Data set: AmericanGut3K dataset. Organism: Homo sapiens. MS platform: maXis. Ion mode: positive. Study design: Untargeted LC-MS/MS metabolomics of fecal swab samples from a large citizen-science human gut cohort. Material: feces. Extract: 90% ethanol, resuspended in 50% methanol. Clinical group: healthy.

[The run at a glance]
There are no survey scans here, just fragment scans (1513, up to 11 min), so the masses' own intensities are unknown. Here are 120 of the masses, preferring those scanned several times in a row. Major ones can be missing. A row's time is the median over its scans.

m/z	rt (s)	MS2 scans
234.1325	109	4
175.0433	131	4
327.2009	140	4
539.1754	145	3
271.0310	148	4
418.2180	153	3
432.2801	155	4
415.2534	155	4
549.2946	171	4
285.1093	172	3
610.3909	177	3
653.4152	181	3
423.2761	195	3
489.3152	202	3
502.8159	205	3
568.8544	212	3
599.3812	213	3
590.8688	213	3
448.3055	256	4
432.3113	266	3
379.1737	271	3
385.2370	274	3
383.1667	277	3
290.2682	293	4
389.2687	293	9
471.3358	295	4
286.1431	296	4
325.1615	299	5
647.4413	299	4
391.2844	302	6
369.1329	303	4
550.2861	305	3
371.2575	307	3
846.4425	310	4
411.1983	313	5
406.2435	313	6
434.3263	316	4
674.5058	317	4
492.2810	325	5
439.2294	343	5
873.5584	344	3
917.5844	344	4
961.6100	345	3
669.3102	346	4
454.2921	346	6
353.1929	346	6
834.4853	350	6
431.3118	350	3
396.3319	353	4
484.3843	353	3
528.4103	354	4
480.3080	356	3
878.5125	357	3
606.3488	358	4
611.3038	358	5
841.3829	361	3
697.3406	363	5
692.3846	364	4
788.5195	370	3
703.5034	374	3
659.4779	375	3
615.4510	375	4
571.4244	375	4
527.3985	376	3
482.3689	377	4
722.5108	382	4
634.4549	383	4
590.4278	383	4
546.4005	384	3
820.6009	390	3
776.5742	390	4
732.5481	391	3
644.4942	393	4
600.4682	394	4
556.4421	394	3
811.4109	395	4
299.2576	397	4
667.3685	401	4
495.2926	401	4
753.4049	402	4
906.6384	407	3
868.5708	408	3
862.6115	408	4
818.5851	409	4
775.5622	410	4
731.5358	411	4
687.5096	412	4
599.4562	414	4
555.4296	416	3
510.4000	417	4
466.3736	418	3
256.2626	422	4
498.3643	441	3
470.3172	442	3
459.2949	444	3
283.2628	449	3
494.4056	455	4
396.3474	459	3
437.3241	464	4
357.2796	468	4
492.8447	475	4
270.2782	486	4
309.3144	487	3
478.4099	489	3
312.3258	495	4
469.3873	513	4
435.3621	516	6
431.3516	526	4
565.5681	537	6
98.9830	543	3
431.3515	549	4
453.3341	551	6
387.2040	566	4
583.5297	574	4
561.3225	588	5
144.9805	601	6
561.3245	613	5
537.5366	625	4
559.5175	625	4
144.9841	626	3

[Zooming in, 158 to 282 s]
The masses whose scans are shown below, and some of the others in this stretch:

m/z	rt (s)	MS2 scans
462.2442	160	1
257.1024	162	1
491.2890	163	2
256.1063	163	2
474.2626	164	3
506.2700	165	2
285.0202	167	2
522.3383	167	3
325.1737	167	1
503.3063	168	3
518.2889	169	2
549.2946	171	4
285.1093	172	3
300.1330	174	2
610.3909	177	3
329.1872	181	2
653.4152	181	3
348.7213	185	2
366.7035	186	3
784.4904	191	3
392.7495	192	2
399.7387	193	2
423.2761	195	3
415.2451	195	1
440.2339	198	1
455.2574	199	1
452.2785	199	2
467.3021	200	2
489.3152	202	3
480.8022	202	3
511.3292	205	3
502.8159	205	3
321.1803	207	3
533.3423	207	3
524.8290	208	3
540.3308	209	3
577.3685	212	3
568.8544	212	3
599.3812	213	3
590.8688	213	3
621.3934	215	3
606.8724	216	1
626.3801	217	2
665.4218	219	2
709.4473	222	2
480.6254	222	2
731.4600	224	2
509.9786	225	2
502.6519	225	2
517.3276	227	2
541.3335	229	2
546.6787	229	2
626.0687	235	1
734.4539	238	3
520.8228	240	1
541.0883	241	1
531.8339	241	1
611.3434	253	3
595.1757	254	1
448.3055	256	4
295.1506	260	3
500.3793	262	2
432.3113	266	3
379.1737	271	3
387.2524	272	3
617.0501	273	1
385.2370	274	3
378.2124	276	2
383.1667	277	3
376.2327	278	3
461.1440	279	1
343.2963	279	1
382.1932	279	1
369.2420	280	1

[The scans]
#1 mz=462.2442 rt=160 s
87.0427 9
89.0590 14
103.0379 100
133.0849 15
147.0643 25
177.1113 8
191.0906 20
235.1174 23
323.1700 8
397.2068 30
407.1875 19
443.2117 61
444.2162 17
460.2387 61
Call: Low-mass fragments fit 103.0379 C4H7O3+, 89.0590 C4H9O2+. No formula scored well. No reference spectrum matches.

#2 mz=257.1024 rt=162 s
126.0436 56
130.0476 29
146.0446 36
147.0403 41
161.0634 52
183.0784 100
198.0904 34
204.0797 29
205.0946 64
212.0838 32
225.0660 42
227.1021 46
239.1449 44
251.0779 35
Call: No formula scored well. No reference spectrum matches.

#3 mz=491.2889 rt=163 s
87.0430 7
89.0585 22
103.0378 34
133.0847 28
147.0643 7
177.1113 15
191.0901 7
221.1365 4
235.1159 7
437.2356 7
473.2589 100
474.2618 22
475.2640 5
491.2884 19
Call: Best ion formula, uncertain: C28H44O5P+. This spectrum alone may not be enough to confirm it.

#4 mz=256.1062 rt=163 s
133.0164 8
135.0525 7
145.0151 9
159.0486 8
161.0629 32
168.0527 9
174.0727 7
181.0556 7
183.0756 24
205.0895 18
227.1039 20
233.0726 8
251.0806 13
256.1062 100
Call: No formula scored well. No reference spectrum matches.

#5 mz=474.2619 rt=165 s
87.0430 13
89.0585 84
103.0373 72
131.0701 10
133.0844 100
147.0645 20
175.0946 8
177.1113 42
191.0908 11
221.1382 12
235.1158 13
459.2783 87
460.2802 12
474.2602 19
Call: Low-mass fragments fit 89.0585 C4H9O2+, 87.0430 C4H7O2+. Commonly read as 89.0585 (polyethylene glycol unit), though other structures fit. No formula scored well. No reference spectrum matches.

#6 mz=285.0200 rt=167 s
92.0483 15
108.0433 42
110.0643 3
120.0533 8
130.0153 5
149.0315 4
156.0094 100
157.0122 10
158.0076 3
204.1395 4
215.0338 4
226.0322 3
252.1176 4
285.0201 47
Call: [M+H]+ of C10H9ClN4O2S; probably Sulfachloropyridazine, Nc1ccc(S(=O)(=O)Nc2ccc(Cl)nn2)cc1 or a near isomer. (p = 0.82). Class: Benzene and substituted derivatives. This scan alone may not settle the call.
Annotated peaks:
  92.0483 C6H6N+
  108.0433 C6H6NO+
  156.0094 C4H4N4OS+•
  285.0201 precursor

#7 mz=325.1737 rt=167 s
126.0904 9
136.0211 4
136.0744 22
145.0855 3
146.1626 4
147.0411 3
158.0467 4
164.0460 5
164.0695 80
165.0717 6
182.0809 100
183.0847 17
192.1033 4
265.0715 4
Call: Best ion formula, uncertain: C16H25N2O5+. This scan alone may not settle the call. (p = 0.74).
Annotated peaks:
  126.0904 C7H12NO+
  136.0744 C8H10NO+
  164.0695 C9H10NO2+
  182.0809 C9H12NO3+

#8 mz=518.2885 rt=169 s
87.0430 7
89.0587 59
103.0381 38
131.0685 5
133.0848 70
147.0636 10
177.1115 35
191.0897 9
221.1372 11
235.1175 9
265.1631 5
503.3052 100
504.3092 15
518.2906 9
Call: Low-mass fragments fit 103.0381 C4H7O3+, 89.0587 C4H9O2+, 87.0430 C4H7O2+. Commonly read as 89.0587 (polyethylene glycol unit), though other structures fit. No formula scored well. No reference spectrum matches.

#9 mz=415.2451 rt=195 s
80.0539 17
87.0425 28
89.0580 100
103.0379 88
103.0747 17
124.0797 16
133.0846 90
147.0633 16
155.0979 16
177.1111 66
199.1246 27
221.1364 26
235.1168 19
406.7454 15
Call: Low-mass fragments fit 103.0379 C4H7O3+. No formula scored well. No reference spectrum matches.

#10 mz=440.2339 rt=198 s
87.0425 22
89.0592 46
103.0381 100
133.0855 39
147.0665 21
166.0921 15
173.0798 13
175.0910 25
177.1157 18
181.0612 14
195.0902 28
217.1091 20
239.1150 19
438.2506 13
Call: Low-mass fragments fit 103.0381 C4H7O3+, 89.0592 C4H9O2+. Commonly read as 89.0592 (polyethylene glycol unit), though other structures fit. No formula scored well. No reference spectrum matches.

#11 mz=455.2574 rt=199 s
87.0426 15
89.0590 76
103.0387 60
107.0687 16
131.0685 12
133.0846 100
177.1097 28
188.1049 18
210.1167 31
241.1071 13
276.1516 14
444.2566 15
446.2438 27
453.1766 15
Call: Low-mass fragments fit 103.0387 C4H7O3+, 89.0590 C4H9O2+. Commonly read as 89.0590 (polyethylene glycol unit), though other structures fit. No formula scored well. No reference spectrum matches.

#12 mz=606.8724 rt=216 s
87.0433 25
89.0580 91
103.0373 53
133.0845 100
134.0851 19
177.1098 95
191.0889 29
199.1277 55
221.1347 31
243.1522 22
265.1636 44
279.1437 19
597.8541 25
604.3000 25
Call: Low-mass fragments fit 87.0433 C4H7O2+. No formula scored well. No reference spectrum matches.

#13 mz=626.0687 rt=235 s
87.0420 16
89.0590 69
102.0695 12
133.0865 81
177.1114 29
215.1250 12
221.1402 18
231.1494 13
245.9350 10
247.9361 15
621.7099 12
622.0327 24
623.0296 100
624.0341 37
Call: Low-mass fragments fit 133.0865 C6H13O3+, 89.0590 C4H9O2+. Commonly read as 133.0865 (polyethylene glycol unit), 89.0590 (polyethylene glycol unit), though other structures fit. No formula scored well. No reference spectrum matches.

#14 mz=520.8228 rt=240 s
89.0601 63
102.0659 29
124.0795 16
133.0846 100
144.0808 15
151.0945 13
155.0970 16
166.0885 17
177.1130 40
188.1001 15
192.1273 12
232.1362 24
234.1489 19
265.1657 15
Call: Low-mass fragments fit 144.0808 C10H10N+, 89.0601 C4H9O2+. Commonly read as 89.0601 (polyethylene glycol unit), though other structures fit. No formula scored well. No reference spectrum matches.

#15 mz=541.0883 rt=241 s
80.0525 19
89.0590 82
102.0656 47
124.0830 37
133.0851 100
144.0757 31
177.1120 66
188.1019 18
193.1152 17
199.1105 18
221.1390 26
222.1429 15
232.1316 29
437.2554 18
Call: Low-mass fragments fit 144.0757 C5H10N3O2+, 102.0656 C3H8N3O+, 89.0590 C4H9O2+. Commonly read as 89.0590 (polyethylene glycol unit), though other structures fit. No formula scored well. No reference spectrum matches.

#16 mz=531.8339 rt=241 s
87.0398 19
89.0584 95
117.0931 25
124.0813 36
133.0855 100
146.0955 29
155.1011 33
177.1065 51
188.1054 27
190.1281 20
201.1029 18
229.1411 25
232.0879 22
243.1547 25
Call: Low-mass fragments fit 146.0955 C10H12N+. No formula scored well. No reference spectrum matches.

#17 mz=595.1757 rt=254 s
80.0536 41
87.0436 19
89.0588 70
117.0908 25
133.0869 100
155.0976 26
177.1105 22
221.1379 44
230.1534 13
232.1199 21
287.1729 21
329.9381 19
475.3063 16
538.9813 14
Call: Low-mass fragments fit 89.0588 C4H9O2+, 87.0436 C4H7O2+. Commonly read as 89.0588 (polyethylene glycol unit), though other structures fit. No formula scored well. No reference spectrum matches.

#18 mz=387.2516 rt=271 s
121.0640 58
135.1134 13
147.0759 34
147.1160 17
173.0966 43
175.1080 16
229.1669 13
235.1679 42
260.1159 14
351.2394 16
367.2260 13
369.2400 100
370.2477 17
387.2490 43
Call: Best ion formula, uncertain: C24H35O4+. (p = 0.63). Class: Steroids and steroid derivatives.
Annotated peaks:
  121.0640 C8H9O+
  147.1160 C11H15+
  173.0966 C12H13O+
  235.1679 C15H23O2+
  369.2400 C24H33O3+ loss of H2O
  370.2477 C24H34O3+•
  387.2490 precursor
Possible structures for C24H34O4 [M+H]+ (probability):
  CC12C=CC(=O)C=C1CCC1C2CCC2(C)C(C(CO)CCC(=O)O)CCC12: 14%
  CC(=O)OCC(C)C1(O)CCC2C3CCC4=CC(=O)C=CC4(C)C3CCC21C: 8%
  CC(=O)C1(C(C)C(O)O)CCC2C3CCC4=CC(=O)C=CC4(C)C3CCC21C: 5%
  7alpha-Hydroxy-3-oxochola-1,4-dien-24-oic Acid, CC(CCC(=O)O)C1CCC2C3C(O)CC4=CC(=O)C=CC4(C)C3CCC12C: 4%
  CC(C)OC1(C(=O)CO)CCC2C3CCC4=CC(=O)C=CC4(C)C3CCC21C: 4%
  not listed: 65%

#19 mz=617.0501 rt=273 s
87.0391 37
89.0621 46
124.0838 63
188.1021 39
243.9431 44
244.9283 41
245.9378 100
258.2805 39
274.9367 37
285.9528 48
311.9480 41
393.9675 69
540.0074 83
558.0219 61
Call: Likely inorganic or metal-containing ion. This scan alone may not settle the call. (p = 0.75)

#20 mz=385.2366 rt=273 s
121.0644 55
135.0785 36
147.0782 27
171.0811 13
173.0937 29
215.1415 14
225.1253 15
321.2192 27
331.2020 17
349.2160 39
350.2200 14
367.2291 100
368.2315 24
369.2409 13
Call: Composition C24H33O4+; not identified further. This scan alone may not settle the call.

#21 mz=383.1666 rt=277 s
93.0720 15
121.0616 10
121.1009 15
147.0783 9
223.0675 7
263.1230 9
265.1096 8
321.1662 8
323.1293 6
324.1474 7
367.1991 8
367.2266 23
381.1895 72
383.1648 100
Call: Best ion formula, uncertain: C17H28NaO8+. This scan alone may not settle the call.

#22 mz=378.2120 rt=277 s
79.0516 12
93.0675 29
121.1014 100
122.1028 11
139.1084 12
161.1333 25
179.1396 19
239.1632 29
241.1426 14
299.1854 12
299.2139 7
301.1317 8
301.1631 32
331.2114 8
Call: Best ion formula, uncertain: C17H32NO8+. This scan alone may not settle the call. (p = 0.82).
Annotated peaks:
  121.1014 C9H13+
  239.1632 C14H23O3+
  241.1426 C13H21O4+
  299.1854 C16H27O5+ loss of CH5NO3
  301.1631 C15H25O6+ loss of C2H7NO2

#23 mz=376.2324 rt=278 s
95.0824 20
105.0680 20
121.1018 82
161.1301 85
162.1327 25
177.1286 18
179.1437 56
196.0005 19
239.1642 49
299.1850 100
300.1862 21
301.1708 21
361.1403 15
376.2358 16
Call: Composition C18H34NO7+; not identified further. This scan alone may not settle the call.

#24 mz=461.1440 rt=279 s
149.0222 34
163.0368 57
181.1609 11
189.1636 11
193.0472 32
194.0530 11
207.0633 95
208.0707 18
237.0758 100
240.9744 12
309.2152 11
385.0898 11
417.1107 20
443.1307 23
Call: Best ion formula, uncertain: C23H25O10+. This scan alone may not settle the call.

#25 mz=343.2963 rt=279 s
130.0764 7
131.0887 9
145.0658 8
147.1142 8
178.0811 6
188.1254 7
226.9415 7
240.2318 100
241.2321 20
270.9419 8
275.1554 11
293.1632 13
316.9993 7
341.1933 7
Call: Best ion formula, uncertain: C19H39N2O3+. (p = 0.90).
Annotated peaks:
  240.2318 C15H30NO+

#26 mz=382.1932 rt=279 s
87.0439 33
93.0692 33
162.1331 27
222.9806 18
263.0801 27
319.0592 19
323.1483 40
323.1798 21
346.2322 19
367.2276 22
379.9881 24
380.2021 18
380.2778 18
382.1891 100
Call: Best ion formula, uncertain: C22H25FN3O2+. This scan alone may not settle the call.

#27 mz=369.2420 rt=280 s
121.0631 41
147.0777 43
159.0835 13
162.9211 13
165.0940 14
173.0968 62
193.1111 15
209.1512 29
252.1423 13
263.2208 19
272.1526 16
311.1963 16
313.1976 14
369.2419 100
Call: Composition C24H33O3+; not identified further. This scan alone may not settle the call. Much of the strong signal is not assigned to this ion.

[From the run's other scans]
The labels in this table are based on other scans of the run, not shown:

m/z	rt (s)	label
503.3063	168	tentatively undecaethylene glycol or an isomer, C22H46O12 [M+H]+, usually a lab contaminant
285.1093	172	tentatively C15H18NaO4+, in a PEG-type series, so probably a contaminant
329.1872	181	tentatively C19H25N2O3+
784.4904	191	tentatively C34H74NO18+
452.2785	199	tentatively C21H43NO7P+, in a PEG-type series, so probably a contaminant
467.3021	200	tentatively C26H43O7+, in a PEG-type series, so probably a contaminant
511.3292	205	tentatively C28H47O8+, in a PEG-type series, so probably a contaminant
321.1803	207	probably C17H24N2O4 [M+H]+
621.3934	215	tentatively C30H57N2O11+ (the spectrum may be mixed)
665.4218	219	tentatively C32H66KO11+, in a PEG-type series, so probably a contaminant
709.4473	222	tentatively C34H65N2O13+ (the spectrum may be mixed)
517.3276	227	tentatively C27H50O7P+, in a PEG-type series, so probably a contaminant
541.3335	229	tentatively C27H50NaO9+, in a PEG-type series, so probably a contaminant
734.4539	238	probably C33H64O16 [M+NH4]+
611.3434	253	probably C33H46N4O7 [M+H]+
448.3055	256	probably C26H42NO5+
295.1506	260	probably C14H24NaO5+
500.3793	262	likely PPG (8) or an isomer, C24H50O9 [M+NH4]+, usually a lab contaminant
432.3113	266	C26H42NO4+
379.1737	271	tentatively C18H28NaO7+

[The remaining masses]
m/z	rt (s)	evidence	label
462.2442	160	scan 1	unlabelled
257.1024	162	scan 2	unlabelled
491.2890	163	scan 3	tentatively C28H44O5P+
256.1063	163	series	probably a PEG-type polymer or detergent, one of a series with steps of C2H4O
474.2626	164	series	probably a PEG-type polymer or detergent, one of a series with steps of C2H4O
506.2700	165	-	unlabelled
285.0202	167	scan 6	likely Sulfachloropyridazine or an isomer, C10H9ClN4O2S [M+H]+, often an added standard
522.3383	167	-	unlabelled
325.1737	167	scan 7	tentatively C16H25N2O5+
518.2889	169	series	probably a PEG-type polymer or detergent, one of a series with steps of C2H4O
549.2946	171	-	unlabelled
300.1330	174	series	probably a PEG-type polymer or detergent, one of a series with steps of C2H4O
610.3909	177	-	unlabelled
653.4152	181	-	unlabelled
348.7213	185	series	probably a PEG-type polymer or detergent, one of a series with steps of C2H4O
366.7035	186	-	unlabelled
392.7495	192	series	probably a PEG-type polymer or detergent, one of a series with steps of C2H4O
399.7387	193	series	probably a PEG-type polymer or detergent, one of a series with steps of C2H4O
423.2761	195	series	probably a PEG-type polymer or detergent, one of a series with steps of C2H4O
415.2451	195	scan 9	unlabelled
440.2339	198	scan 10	unlabelled
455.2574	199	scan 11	unlabelled
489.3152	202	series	probably a PEG-type polymer or detergent, one of a series with steps of C2H4O
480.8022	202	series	probably a PEG-type polymer or detergent, one of a series with steps of C2H4O
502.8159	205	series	probably a PEG-type polymer or detergent, one of a series with steps of C2H4O
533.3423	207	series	probably a PEG-type polymer or detergent, one of a series with steps of C2H4O
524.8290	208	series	probably a PEG-type polymer or detergent, one of a series with steps of C2H4O
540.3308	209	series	probably a PEG-type polymer or detergent, one of a series with steps of C2H4O
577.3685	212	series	probably a PEG-type polymer or detergent, one of a series with steps of C2H4O
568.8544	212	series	probably a PEG-type polymer or detergent, one of a series with steps of C2H4O
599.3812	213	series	probably a PEG-type polymer or detergent, one of a series with steps of C2H4O
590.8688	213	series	probably a PEG-type polymer or detergent, one of a series with steps of C2H4O
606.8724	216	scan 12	unlabelled
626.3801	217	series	probably a PEG-type polymer or detergent, one of a series with steps of C2H4O
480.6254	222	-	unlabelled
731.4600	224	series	probably a PEG-type polymer or detergent, one of a series with steps of C2H4O
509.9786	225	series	probably a PEG-type polymer or detergent, one of a series with steps of C2H4O
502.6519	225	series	probably a PEG-type polymer or detergent, one of a series with steps of C2H4O
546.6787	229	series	probably a PEG-type polymer or detergent, one of a series with steps of C2H4O
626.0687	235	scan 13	unlabelled
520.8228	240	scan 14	unlabelled
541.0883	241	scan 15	unlabelled
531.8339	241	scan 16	unlabelled
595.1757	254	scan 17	unlabelled
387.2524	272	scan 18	tentatively C24H35O4+
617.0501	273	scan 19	probably an inorganic or metal-containing ion
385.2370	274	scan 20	probably C24H33O4+
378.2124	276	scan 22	tentatively C17H32NO8+
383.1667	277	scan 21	tentatively C17H28NaO8+
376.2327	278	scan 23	probably C18H34NO7+
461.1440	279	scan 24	tentatively C23H25O10+
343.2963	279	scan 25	tentatively C19H39N2O3+
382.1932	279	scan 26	tentatively C22H25FN3O2+
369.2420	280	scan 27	probably C24H33O3+ (the spectrum may be mixed)